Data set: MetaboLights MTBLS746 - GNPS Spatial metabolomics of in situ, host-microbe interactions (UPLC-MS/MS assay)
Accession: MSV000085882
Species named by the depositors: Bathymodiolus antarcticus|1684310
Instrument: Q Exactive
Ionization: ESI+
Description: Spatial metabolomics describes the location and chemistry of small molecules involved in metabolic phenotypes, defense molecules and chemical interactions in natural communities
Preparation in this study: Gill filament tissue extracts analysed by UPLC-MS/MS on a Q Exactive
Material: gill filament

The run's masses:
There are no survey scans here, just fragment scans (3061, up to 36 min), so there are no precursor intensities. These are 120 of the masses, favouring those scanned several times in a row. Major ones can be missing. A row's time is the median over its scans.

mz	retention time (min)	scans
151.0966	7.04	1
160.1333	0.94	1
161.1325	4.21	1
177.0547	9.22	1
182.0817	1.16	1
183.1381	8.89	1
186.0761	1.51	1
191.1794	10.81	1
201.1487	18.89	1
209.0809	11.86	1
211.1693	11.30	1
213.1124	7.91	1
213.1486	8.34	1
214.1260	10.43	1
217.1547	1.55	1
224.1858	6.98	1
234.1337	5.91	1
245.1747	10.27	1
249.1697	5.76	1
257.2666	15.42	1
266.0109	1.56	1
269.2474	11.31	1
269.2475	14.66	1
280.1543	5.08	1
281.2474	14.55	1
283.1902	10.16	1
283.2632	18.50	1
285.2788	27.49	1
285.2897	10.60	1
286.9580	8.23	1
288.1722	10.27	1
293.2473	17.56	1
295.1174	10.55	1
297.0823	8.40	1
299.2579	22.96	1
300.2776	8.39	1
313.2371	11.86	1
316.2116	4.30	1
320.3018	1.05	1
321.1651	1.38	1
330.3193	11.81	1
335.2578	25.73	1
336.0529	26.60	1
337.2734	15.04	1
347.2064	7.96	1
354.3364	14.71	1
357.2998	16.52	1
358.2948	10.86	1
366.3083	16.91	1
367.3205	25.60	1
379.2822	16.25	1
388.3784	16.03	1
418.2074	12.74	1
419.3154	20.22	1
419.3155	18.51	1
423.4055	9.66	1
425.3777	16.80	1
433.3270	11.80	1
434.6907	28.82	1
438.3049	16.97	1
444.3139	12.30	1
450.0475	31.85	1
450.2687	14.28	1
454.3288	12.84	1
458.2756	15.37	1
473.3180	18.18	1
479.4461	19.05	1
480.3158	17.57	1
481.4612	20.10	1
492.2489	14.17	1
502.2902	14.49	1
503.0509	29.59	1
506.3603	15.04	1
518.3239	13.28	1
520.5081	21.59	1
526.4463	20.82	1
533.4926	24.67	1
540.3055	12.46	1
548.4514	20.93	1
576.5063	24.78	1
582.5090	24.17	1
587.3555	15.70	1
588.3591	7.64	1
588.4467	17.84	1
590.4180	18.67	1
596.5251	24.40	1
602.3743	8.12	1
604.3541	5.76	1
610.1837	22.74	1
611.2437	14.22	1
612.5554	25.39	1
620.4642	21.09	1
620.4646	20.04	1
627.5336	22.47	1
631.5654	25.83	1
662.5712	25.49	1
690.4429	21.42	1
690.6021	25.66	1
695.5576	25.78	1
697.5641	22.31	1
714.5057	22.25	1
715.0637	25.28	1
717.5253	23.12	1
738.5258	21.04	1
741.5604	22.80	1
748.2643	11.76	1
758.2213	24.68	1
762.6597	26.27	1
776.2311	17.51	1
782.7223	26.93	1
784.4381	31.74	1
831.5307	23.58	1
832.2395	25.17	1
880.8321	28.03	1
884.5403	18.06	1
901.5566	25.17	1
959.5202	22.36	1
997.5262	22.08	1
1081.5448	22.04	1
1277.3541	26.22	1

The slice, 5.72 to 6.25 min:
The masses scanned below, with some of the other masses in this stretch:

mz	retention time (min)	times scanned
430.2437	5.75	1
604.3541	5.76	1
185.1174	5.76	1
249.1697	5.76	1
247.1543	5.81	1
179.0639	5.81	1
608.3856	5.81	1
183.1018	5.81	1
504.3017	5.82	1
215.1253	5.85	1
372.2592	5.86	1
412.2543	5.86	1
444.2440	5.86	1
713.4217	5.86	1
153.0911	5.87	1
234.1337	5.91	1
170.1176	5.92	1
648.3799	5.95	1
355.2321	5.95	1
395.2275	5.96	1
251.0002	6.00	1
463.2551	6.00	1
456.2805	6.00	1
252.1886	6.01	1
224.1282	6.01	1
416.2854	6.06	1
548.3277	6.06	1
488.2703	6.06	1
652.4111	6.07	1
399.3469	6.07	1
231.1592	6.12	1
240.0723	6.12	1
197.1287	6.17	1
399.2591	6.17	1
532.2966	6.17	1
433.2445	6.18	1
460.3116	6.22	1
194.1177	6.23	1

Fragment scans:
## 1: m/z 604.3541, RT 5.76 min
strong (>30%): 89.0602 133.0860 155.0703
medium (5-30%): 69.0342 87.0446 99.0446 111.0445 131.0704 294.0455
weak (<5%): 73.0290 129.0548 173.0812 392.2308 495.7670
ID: Ion C26H54NO14+, likely [M+NH4]+ of C26H50O14; structure open.
Peaks:
- m/z 69.0342 C4H5O+
- m/z 73.0290 C3H5O2+
- m/z 87.0446 C4H7O2+
- m/z 89.0602 C4H9O2+
- m/z 99.0446 C5H7O2+
- m/z 111.0445 C6H7O2+
- m/z 129.0548 C6H9O3+
- m/z 131.0704 C6H11O3+
- m/z 133.0860 C6H13O3+
- m/z 155.0703 C8H11O3+
- m/z 173.0812 C8H13O4+
- m/z 294.0455 C9H12NO10+
Candidates for C26H50O14 [M+NH4]+, with the chance of each:
- OCCOCCOCCOCCOCCOC1COC2C(OCCOCCOCCOCCOCCO)COC12 (in silico) (11%)
- OCCOCCOCCOCCOCCOCCOC1COC2C(OCCOCCOCCOCCO)COC12 (in silico) (4%)
- something else (85%)

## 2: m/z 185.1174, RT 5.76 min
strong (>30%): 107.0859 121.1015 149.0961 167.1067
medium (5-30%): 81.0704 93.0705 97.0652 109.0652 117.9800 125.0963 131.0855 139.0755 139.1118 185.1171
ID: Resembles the [M+H]+ spectrum of Loliolide (CC1(C)CC(O)CC2(C)OC(=O)C=C12, m/z 197.1172); the precursor differs by -C. (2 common, 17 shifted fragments) Ion C10H17O3+, neutral C10H16O3. Treat the relationship as a lead only.
Peaks:
- m/z 81.0704 C6H9+ (loss of C4H8O3)
- m/z 93.0705 C7H9+ (loss of C3H8O3)
- m/z 97.0652 C6H9O+ (loss of C4H8O2)
- m/z 107.0859 C8H11+ (loss of C2H6O3)
- m/z 109.0652 C7H9O+ (loss of C3H8O2)
- m/z 121.1015 C9H13+ (loss of CH2O2 + H2O)
- m/z 125.0963 C8H13O+ (loss of C2H4O2)
- m/z 131.0855 C10H11+ (loss of 3 H2O)
- m/z 139.0755 C8H11O2+ (loss of C2H6O)
- m/z 139.1118 C9H15O+ (loss of CH2O2)
- m/z 149.0961 C10H13O+ (loss of 2 H2O)
- m/z 167.1067 C10H15O2+ (loss of H2O)
- m/z 185.1171 C10H17O3+ (precursor)

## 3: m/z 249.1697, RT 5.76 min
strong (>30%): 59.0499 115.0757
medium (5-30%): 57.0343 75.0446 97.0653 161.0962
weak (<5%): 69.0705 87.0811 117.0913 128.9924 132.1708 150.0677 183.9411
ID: Ion C12H25O5+, likely [M+H]+ of C12H24O5; structure open. Likely class: Organooxygen compounds.
Peaks:
- m/z 57.0343 C3H5O+ (loss of C9H20O4)
- m/z 59.0499 C3H7O+ (loss of C9H18O4)
- m/z 69.0705 C5H9+ (loss of C7H16O5)
- m/z 75.0446 C3H7O2+ (loss of C9H18O3)
- m/z 97.0653 C6H9O+
- m/z 115.0757 C6H11O2+ (loss of C6H14O3)
- m/z 117.0913 C6H13O2+ (loss of C6H12O3)
- m/z 161.0962 C11H13O+

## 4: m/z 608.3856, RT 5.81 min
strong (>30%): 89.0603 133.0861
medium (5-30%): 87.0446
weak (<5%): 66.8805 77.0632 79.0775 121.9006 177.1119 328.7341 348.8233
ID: [M+NH4]+ of C26H54O14: HO-PEG13-OH, OCCOCCOCCOCCOCCOCCOCCOCCOCCOCCOCCOCCOCCO. Likely class: Organooxygen compounds.
Peaks:
- m/z 87.0446 C4H7O2+
- m/z 89.0603 C4H9O2+ (piece *CCOCCO)
- m/z 133.0861 C6H13O3+ (piece *CCOCCOCCO)
Candidates for C26H54O14 [M+NH4]+, with the chance of each:
- HO-PEG13-OH, OCCOCCOCCOCCOCCOCCOCCOCCOCCOCCOCCOCCOCCO (96%)
- something else (4%)

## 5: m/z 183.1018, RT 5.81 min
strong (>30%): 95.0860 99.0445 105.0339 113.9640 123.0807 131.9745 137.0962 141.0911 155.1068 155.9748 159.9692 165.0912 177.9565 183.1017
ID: Ion C10H15O3+, likely [M+H]+ of C10H14O3; structure open. This scan alone may not settle the call.
Peaks:
- m/z 95.0860 C7H11+ (loss of C3H4O3)
- m/z 99.0445 C5H7O2+ (loss of C5H8O)
- m/z 105.0339 C7H5O+
- m/z 123.0807 C8H11O+ (loss of C2H4O2)
- m/z 137.0962 C9H13O+ (loss of CH2O2)
- m/z 141.0911 C8H13O2+ (loss of C2H2O)
- m/z 155.1068 C9H15O2+ (loss of CO)
- m/z 165.0912 C10H13O2+ (loss of H2O)
- m/z 183.1017 C10H15O3+ (precursor)

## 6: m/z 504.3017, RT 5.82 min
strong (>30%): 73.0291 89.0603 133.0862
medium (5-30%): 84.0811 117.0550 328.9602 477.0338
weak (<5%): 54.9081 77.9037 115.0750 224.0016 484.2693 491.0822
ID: Ion C21H46NO12+, likely [M+NH4]+ of C21H42O12; structure open. Likely class: Carboxylic acids and derivatives.
Peaks:
- m/z 73.0291 C3H5O2+
- m/z 89.0603 C4H9O2+
- m/z 115.0750 C6H11O2+
- m/z 117.0550 C5H9O3+
- m/z 133.0862 C6H13O3+

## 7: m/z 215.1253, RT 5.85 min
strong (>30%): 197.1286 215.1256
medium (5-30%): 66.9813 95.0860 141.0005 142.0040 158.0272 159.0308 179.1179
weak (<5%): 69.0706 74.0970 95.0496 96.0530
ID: Ion formula C9H20NaO4+; adduct and structure open. This ion alone may not settle the call. Some main peaks are unassigned, so the spectrum may be mixed.

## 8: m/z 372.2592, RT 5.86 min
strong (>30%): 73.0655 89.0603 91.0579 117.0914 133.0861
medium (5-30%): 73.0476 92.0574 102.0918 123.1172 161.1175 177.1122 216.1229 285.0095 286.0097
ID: Ion formula C16H38NO8+; adduct and structure open. Likely class: Organooxygen compounds.
Peaks:
- m/z 73.0655 C4H9O+
- m/z 89.0603 C4H9O2+
- m/z 117.0914 C6H13O2+
- m/z 123.1172 C9H15+
- m/z 133.0861 C6H13O3+
- m/z 161.1175 C8H17O3+
- m/z 177.1122 C8H17O4+

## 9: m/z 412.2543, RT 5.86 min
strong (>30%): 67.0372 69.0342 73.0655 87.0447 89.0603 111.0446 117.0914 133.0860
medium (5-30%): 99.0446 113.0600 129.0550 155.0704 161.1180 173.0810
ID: Ion formula probably C18H38NO9+.
Peaks:
- m/z 69.0342 C4H5O+
- m/z 73.0655 C4H9O+
- m/z 87.0447 C4H7O2+
- m/z 89.0603 C4H9O2+
- m/z 99.0446 C5H7O2+
- m/z 111.0446 C6H7O2+
- m/z 113.0600 C6H9O2+
- m/z 117.0914 C6H13O2+
- m/z 129.0550 C6H9O3+
- m/z 133.0860 C6H13O3+
- m/z 155.0704 C8H11O3+
- m/z 161.1180 C8H17O3+
- m/z 173.0810 C8H13O4+
Candidates for C18H34O9 [M+NH4]+, with the chance of each:
- C#COCCOCCOCCOCCOCCOCCOCCOCCO (13%)
- something else (87%)

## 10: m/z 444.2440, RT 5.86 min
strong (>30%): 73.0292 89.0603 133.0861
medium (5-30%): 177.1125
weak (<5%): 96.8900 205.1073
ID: Ion C18H38NO11+, likely [M+NH4]+ of C18H34O11; structure open. Likely class: Carboxylic acids and derivatives.
Peaks:
- m/z 73.0292 C3H5O2+
- m/z 89.0603 C4H9O2+
- m/z 133.0861 C6H13O3+
- m/z 177.1125 C8H17O4+
Candidates for C18H34O11 [M+NH4]+, with the chance of each:
- O=C(O)CCOCCOCCOCCOCCOCCOCCOCCC(=O)O (15%)
- O=COCCOCCOCCOCCOCCOCCOCCOCCOC=O (in silico) (14%)
- something else (71%)

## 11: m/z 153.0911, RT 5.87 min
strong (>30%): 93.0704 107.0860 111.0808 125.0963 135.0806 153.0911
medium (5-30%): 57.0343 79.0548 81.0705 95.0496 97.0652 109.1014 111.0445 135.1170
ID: Ion formula C9H13O2+; adduct and structure open.
Peaks:
- m/z 57.0343 C3H5O+ (loss of C6H8O)
- m/z 79.0548 C6H7+ (loss of C3H6O2)
- m/z 81.0705 C6H9+ (loss of C3H4O2)
- m/z 93.0704 C7H9+ (loss of C2H4O2)
- m/z 95.0496 C6H7O+ (loss of C3H6O)
- m/z 97.0652 C6H9O+ (loss of C3H4O)
- m/z 107.0860 C8H11+ (loss of CH2O2)
- m/z 109.1014 C8H13+ (loss of CO2)
- m/z 111.0445 C6H7O2+ (loss of C3H6)
- m/z 111.0808 C7H11O+ (loss of C2H2O)
- m/z 125.0963 C8H13O+ (loss of CO)
- m/z 135.0806 C9H11O+ (loss of H2O)
- m/z 153.0911 C9H13O2+ (precursor)

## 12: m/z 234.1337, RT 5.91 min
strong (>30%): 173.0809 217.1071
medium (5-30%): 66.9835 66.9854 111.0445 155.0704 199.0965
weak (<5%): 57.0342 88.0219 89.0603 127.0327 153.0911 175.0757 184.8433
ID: Ion formula C10H20NO5+; adduct and structure open.
Peaks:
- m/z 89.0603 C4H9O2+ (loss of C6H11NO3)
- m/z 111.0445 C6H7O2+
- m/z 155.0704 C8H11O3+
- m/z 173.0809 C8H13O4+ (loss of C2H7NO)
- m/z 199.0965 C10H15O4+ (loss of H2O + NH3)
- m/z 217.1071 C10H17O5+ (loss of NH3)

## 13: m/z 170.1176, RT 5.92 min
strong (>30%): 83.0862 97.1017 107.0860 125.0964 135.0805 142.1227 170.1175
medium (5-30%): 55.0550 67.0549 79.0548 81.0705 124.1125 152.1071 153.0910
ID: Ion formula C9H16NO2+; adduct and structure open.
Peaks:
- m/z 55.0550 C4H7+ (loss of C5H9NO2)
- m/z 67.0549 C5H7+ (loss of C4H9NO2)
- m/z 79.0548 C6H7+ (loss of C3H9NO2)
- m/z 81.0705 C6H9+ (loss of C3H7NO2)
- m/z 83.0862 C6H11+ (loss of C3H5NO2)
- m/z 97.1017 C7H13+ (loss of C2H3NO2)
- m/z 107.0860 C8H11+ (loss of CH5NO2)
- m/z 124.1125 C8H14N+ (loss of CH2O2)
- m/z 125.0964 C8H13O+ (loss of CH3NO)
- m/z 135.0805 C9H11O+ (loss of H2O + NH3)
- m/z 142.1227 C8H16NO+ (loss of CO)
- m/z 152.1071 C9H14NO+ (loss of H2O)
- m/z 153.0910 C9H13O2+ (loss of NH3)
- m/z 170.1175 C9H16NO2+ (precursor)
Candidates for C9H17NO3 [M+H-H2O]+, with the chance of each:
- 9-amino-9-oxononanoic acid, NC(=O)CCCCCCCC(=O)O (10%)
- something else (90%)

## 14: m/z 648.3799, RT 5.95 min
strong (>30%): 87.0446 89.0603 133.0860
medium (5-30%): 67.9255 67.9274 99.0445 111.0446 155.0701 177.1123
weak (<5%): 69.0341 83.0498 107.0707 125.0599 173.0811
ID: Ion C28H58NO15+, likely [M+NH4]+ of C28H54O15; structure open.
Peaks:
- m/z 69.0341 C4H5O+
- m/z 87.0446 C4H7O2+
- m/z 89.0603 C4H9O2+
- m/z 99.0445 C5H7O2+
- m/z 111.0446 C6H7O2+
- m/z 133.0860 C6H13O3+
- m/z 155.0701 C8H11O3+
- m/z 177.1123 C8H17O4+
Candidates for C28H54O15 [M+NH4]+, with the chance of each:
- OCCOCCOCCOCCOCCOCCOC1COC2C(OCCOCCOCCOCCOCCO)COC12 (in silico) (14%)
- something else (86%)

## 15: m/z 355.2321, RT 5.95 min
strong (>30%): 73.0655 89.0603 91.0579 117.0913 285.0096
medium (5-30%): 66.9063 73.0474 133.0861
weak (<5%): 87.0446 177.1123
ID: [M+H]+ of C16H34O8; best candidate, uncertain: CCOCCOCCOCCOCCOCCOCCOCCO. Likely class: Organooxygen compounds.
Peaks:
- m/z 73.0655 C4H9O+
- m/z 87.0446 C4H7O2+
- m/z 89.0603 C4H9O2+
- m/z 117.0913 C6H13O2+
- m/z 133.0861 C6H13O3+
Candidates for C16H34O8 [M+H]+, with the chance of each:
- CCOCCOCCOCCOCCOCCOCCOCCO (53%)
- something else (47%)

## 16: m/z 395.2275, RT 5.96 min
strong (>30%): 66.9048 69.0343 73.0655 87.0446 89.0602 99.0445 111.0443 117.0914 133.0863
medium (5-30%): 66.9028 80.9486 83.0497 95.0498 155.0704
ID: Ion formula probably C18H35O9+.
Peaks:
- m/z 69.0343 C4H5O+
- m/z 73.0655 C4H9O+
- m/z 83.0497 C5H7O+
- m/z 87.0446 C4H7O2+
- m/z 89.0602 C4H9O2+
- m/z 95.0498 C6H7O+
- m/z 99.0445 C5H7O2+
- m/z 111.0443 C6H7O2+
- m/z 117.0914 C6H13O2+
- m/z 133.0863 C6H13O3+
- m/z 155.0704 C8H11O3+

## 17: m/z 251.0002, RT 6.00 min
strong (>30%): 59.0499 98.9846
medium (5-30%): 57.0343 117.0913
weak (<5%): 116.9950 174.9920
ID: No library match. No confident formula.

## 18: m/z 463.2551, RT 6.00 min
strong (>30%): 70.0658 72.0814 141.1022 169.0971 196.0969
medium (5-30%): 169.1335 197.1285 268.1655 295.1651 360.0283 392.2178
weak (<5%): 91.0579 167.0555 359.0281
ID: Ion C23H35N4O6+, likely [M+H]+ of C23H34N4O6; structure open. Likely class: Polypeptides.
Peaks:
- m/z 70.0658 C4H8N+
- m/z 72.0814 C4H10N+
- m/z 141.1022 C7H13N2O+
- m/z 169.0971 C8H13N2O2+
- m/z 169.1335 C9H17N2O+
- m/z 196.0969 C10H14NO3+
- m/z 197.1285 C10H17N2O2+
- m/z 268.1655 C13H22N3O3+ (loss of C10H13NO3)
- m/z 295.1651 C15H23N2O4+ (loss of C8H12N2O2)
- m/z 392.2178 C20H30N3O5+ (loss of C3H5NO)

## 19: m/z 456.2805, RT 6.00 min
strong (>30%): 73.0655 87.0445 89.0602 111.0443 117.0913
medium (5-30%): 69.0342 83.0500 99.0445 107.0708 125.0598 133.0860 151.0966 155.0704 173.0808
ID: Ion formula probably C20H42NO10+.
Peaks:
- m/z 69.0342 C4H5O+
- m/z 73.0655 C4H9O+
- m/z 83.0500 C5H7O+
- m/z 87.0445 C4H7O2+
- m/z 89.0602 C4H9O2+
- m/z 99.0445 C5H7O2+
- m/z 107.0708 C4H11O3+
- m/z 111.0443 C6H7O2+
- m/z 117.0913 C6H13O2+
- m/z 125.0598 C7H9O2+
- m/z 133.0860 C6H13O3+
- m/z 151.0966 C6H15O4+
- m/z 155.0704 C8H11O3+
- m/z 173.0808 C8H13O4+

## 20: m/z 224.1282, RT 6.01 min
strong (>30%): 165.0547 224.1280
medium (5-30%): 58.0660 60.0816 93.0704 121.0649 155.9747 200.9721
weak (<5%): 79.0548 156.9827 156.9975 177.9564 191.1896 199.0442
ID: Ion formula C12H18NO3+; adduct and structure open.
Peaks:
- m/z 58.0660 C3H8N+ (loss of C9H10O3)
- m/z 60.0816 C3H10N+ (loss of C9H8O3)
- m/z 79.0548 C6H7+ (loss of C6H11NO3)
- m/z 93.0704 C7H9+ (loss of C5H9NO3)
- m/z 121.0649 C8H9O+ (loss of C4H9NO2)
- m/z 165.0547 C9H9O3+ (loss of C3H9N)
- m/z 224.1280 C12H18NO3+ (precursor)

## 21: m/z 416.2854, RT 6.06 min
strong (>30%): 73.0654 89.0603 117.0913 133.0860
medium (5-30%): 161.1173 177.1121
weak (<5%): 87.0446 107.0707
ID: Likely 3,6,9,12,15,18,21,24-octaoxahexacosan-1-ol, CCOCCOCCOCCOCCOCCOCCOCCOCCO (C18H38O9, [M+NH4]+). Likely class: Organooxygen compounds.
Peaks:
- m/z 73.0654 C4H9O+ (piece *CCOCC)
- m/z 87.0446 C4H7O2+
- m/z 89.0603 C4H9O2+
- m/z 117.0913 C6H13O2+ (piece *CCOCCOCC)
- m/z 133.0860 C6H13O3+
- m/z 161.1173 C8H17O3+ (piece *CCOCCOCCOCC)
- m/z 177.1121 C8H17O4+
Candidates for C18H38O9 [M+NH4]+, with the chance of each:
- 3,6,9,12,15,18,21,24-octaoxahexacosan-1-ol, CCOCCOCCOCCOCCOCCOCCOCCOCCO (74%)
- something else (26%)

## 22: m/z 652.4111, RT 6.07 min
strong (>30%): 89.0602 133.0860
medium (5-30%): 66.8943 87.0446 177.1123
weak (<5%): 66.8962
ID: Likely HO-PEG14-OH, OCCOCCOCCOCCOCCOCCOCCOCCOCCOCCOCCOCCOCCOCCO (C28H58O15, [M+NH4]+). Likely class: Organooxygen compounds.
Peaks:
- m/z 87.0446 C4H7O2+
- m/z 89.0602 C4H9O2+ (piece *CCOCCO)
- m/z 133.0860 C6H13O3+ (piece *CCOCCOCCO)
- m/z 177.1123 C8H17O4+ (piece *CCOCCOCCOCCO)
Candidates for C28H58O15 [M+NH4]+, with the chance of each:
- HO-PEG14-OH, OCCOCCOCCOCCOCCOCCOCCOCCOCCOCCOCCOCCOCCOCCO (85%)
- something else (15%)

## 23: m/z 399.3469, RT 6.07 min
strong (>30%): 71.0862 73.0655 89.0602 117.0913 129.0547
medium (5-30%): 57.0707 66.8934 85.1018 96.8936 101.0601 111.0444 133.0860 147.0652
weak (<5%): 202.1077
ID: Ion C24H47O4+, likely [M+H]+ of C24H46O4; structure open. Likely class: Fatty Acyls.
Peaks:
- m/z 57.0707 C4H9+
- m/z 71.0862 C5H11+
- m/z 73.0655 C4H9O+
- m/z 85.1018 C6H13+
- m/z 101.0601 C5H9O2+
- m/z 111.0444 C6H7O2+
- m/z 117.0913 C6H13O2+
- m/z 129.0547 C6H9O3+
- m/z 147.0652 C6H11O4+
Candidates for C24H46O4 [M+H]+, with the chance of each:
- bis(7-methyloctyl) hexanedioate, CC(C)CCCCCCOC(=O)CCCCC(=O)OCCCCCCC(C)C (7%)
- 6-(16-methylheptadecoxy)-6-oxohexanoic acid, CC(C)CCCCCCCCCCCCCCCOC(=O)CCCCC(=O)O (6%)
- 6-octadecoxy-6-oxohexanoic acid, CCCCCCCCCCCCCCCCCCOC(=O)CCCCC(=O)O (3%)
- something else (84%)

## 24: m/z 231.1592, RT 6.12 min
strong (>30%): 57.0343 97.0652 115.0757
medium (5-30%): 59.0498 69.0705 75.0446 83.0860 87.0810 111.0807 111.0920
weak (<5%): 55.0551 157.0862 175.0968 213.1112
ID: Ion formula C12H23O4+; adduct and structure open.
Peaks:
- m/z 55.0551 C4H7+ (loss of C8H16O4)
- m/z 57.0343 C3H5O+ (loss of C9H18O3)
- m/z 59.0498 C3H7O+ (loss of C9H16O3)
- m/z 69.0705 C5H9+ (loss of C7H14O4)
- m/z 75.0446 C3H7O2+ (loss of C9H16O2)
- m/z 83.0860 C6H11+ (loss of C6H12O4)
- m/z 87.0810 C5H11O+ (loss of C7H12O3)
- m/z 97.0652 C6H9O+ (loss of C6H14O3)
- m/z 111.0807 C7H11O+ (loss of C5H12O3)
- m/z 115.0757 C6H11O2+ (loss of C6H12O2)
- m/z 175.0968 C8H15O4+ (loss of C4H8)

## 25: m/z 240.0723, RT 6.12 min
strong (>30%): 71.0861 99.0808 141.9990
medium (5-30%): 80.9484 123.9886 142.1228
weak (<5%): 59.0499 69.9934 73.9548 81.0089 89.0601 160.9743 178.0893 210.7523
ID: Ion formula probably C8H18NO3S2+.
Peaks:
- m/z 71.0861 C5H11+ (loss of C3H7NO3S2)
- m/z 89.0601 C4H9O2+ (loss of C4H9NOS2)
- m/z 99.0808 C6H11O+ (loss of C2H7NO2S2)
- m/z 123.9886 C2H6NOS2+ (loss of C6H12O2)
- m/z 141.9990 C2H8NO2S2+ (loss of C6H10O)
- m/z 142.1228 C8H16NO+ (loss of H2O2S2)

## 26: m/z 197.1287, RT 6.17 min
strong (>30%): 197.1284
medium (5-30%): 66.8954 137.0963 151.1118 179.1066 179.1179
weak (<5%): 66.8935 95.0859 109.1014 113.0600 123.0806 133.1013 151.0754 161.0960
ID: Ion formula C10H17N2O2+; adduct and structure open.
Peaks:
- m/z 95.0859 C7H11+ (loss of C3H6N2O2)
- m/z 109.1014 C8H13+ (loss of C2H4N2O2)
- m/z 113.0600 C6H9O2+ (loss of C4H8N2)
- m/z 123.0806 C8H11O+ (loss of C2H6N2O)
- m/z 137.0963 C9H13O+ (loss of CH4N2O)
- m/z 151.0754 C9H11O2+ (loss of CH6N2)
- m/z 179.1179 C10H15N2O+ (loss of H2O)
- m/z 197.1284 C10H17N2O2+ (precursor)

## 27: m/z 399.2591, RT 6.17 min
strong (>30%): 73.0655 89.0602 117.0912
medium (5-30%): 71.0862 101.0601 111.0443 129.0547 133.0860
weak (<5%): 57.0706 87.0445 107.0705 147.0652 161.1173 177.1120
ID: Ion formula probably C18H39O9+. Likely class: Organooxygen compounds.
Peaks:
- m/z 71.0862 C5H11+
- m/z 73.0655 C4H9O+
- m/z 89.0602 C4H9O2+
- m/z 101.0601 C5H9O2+
- m/z 111.0443 C6H7O2+
- m/z 117.0912 C6H13O2+
- m/z 129.0547 C6H9O3+
- m/z 133.0860 C6H13O3+
- m/z 161.1173 C8H17O3+
Candidates for C18H38O9 [M+H]+, with the chance of each:
- COCCOCCOCCOCCOCCOCCOCCOCCOC (29%)
- 3,6,9,12,15,18,21,24-octaoxahexacosan-1-ol, CCOCCOCCOCCOCCOCCOCCOCCOCCO (27%)
- something else (44%)

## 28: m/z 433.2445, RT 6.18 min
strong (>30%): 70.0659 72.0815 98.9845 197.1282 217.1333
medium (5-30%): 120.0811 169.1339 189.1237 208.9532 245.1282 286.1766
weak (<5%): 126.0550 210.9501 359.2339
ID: Ion C22H33N4O5+, likely [M+H]+ of C22H32N4O5; structure open. Likely class: Polypeptides.
Peaks:
- m/z 70.0659 C4H8N+
- m/z 72.0815 C4H10N+
- m/z 120.0811 C8H10N+
- m/z 126.0550 C6H8NO2+
- m/z 169.1339 C9H17N2O+
- m/z 189.1237 C8H17N2O3+
- m/z 197.1282 C10H17N2O2+
- m/z 217.1333 C13H17N2O+
- m/z 245.1282 C14H17N2O2+ (loss of C8H16N2O3)
- m/z 286.1766 C13H24N3O4+ (loss of C9H9NO)
Candidates for C22H32N4O5 [M+H]+, with the chance of each:
- CC(NC(=O)C(NC(=O)C1CCCN1C(=O)C(N)Cc1ccccc1)C(C)C)C(=O)O (in silico) (22%)
- something else (78%)

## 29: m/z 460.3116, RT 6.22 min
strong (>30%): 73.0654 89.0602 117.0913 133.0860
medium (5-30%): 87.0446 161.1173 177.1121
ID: Likely PEG-10EO, CCOCCOCCOCCOCCOCCOCCOCCOCCOCCO (C20H42O10, [M+NH4]+). Likely class: Organooxygen compounds.
Peaks:
- m/z 73.0654 C4H9O+ (piece *CCOCC)
- m/z 87.0446 C4H7O2+
- m/z 89.0602 C4H9O2+
- m/z 117.0913 C6H13O2+ (piece *CCOCCOCC)
- m/z 133.0860 C6H13O3+
- m/z 161.1173 C8H17O3+ (piece *CCOCCOCCOCC)
- m/z 177.1121 C8H17O4+
Candidates for C20H42O10 [M+NH4]+, with the chance of each:
- PEG-10EO, CCOCCOCCOCCOCCOCCOCCOCCOCCOCCO (74%)
- something else (26%)

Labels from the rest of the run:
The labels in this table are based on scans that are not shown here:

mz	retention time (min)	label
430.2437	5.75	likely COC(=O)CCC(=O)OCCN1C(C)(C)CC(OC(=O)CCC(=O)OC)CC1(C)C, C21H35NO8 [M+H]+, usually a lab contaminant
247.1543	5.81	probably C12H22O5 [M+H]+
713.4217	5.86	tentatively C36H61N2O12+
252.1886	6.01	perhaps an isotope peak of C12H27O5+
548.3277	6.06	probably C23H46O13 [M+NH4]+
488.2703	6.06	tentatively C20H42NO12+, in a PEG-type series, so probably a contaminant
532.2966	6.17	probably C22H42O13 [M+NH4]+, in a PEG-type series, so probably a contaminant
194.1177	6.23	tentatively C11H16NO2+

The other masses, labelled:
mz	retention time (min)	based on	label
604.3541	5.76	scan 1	probably C26H50O14 [M+NH4]+
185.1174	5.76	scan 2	probably C10H16O3 [M+H]+
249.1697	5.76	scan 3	probably C12H24O5 [M+H]+
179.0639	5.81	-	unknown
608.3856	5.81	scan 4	HO-PEG13-OH, C26H54O14 [M+NH4]+, usually a lab contaminant
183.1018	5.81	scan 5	probably C10H14O3 [M+H]+
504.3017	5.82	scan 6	probably C21H42O12 [M+NH4]+
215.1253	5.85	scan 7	probably C9H20NaO4+ (the spectrum may be mixed)
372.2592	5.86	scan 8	C16H38NO8+
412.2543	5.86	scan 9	tentatively C18H38NO9+
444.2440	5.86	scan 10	probably C18H34O11 [M+NH4]+, in a PEG-type series, so probably a contaminant
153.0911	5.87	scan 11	C9H13O2+
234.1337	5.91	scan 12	C10H20NO5+
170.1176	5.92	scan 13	C9H16NO2+
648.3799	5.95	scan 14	probably C28H54O15 [M+NH4]+
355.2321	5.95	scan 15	tentatively CCOCCOCCOCCOCCOCCOCCOCCO, C16H34O8 [M+H]+, usually a lab contaminant
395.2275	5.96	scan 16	tentatively C18H35O9+
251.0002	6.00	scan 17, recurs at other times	unknown (perhaps background, or a peak's tail)
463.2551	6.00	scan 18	probably C23H34N4O6 [M+H]+
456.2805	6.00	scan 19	tentatively C20H42NO10+
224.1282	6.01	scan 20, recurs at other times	C12H18NO3+ (perhaps background, or a peak's tail)
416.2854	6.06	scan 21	likely 3,6,9,12,15,18,21,24-octaoxahexacosan-1-ol, C18H38O9 [M+NH4]+, usually a lab contaminant
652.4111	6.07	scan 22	likely HO-PEG14-OH, C28H58O15 [M+NH4]+, usually a lab contaminant
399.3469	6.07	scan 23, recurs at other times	probably C24H46O4 [M+H]+ (perhaps background, or a peak's tail)
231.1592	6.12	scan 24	C12H23O4+
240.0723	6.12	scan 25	tentatively C8H18NO3S2+
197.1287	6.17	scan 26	C10H17N2O2+
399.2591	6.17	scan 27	tentatively C18H39O9+
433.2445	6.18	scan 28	probably C22H32N4O5 [M+H]+
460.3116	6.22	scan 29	likely PEG-10EO, C20H42O10 [M+NH4]+, usually a lab contaminant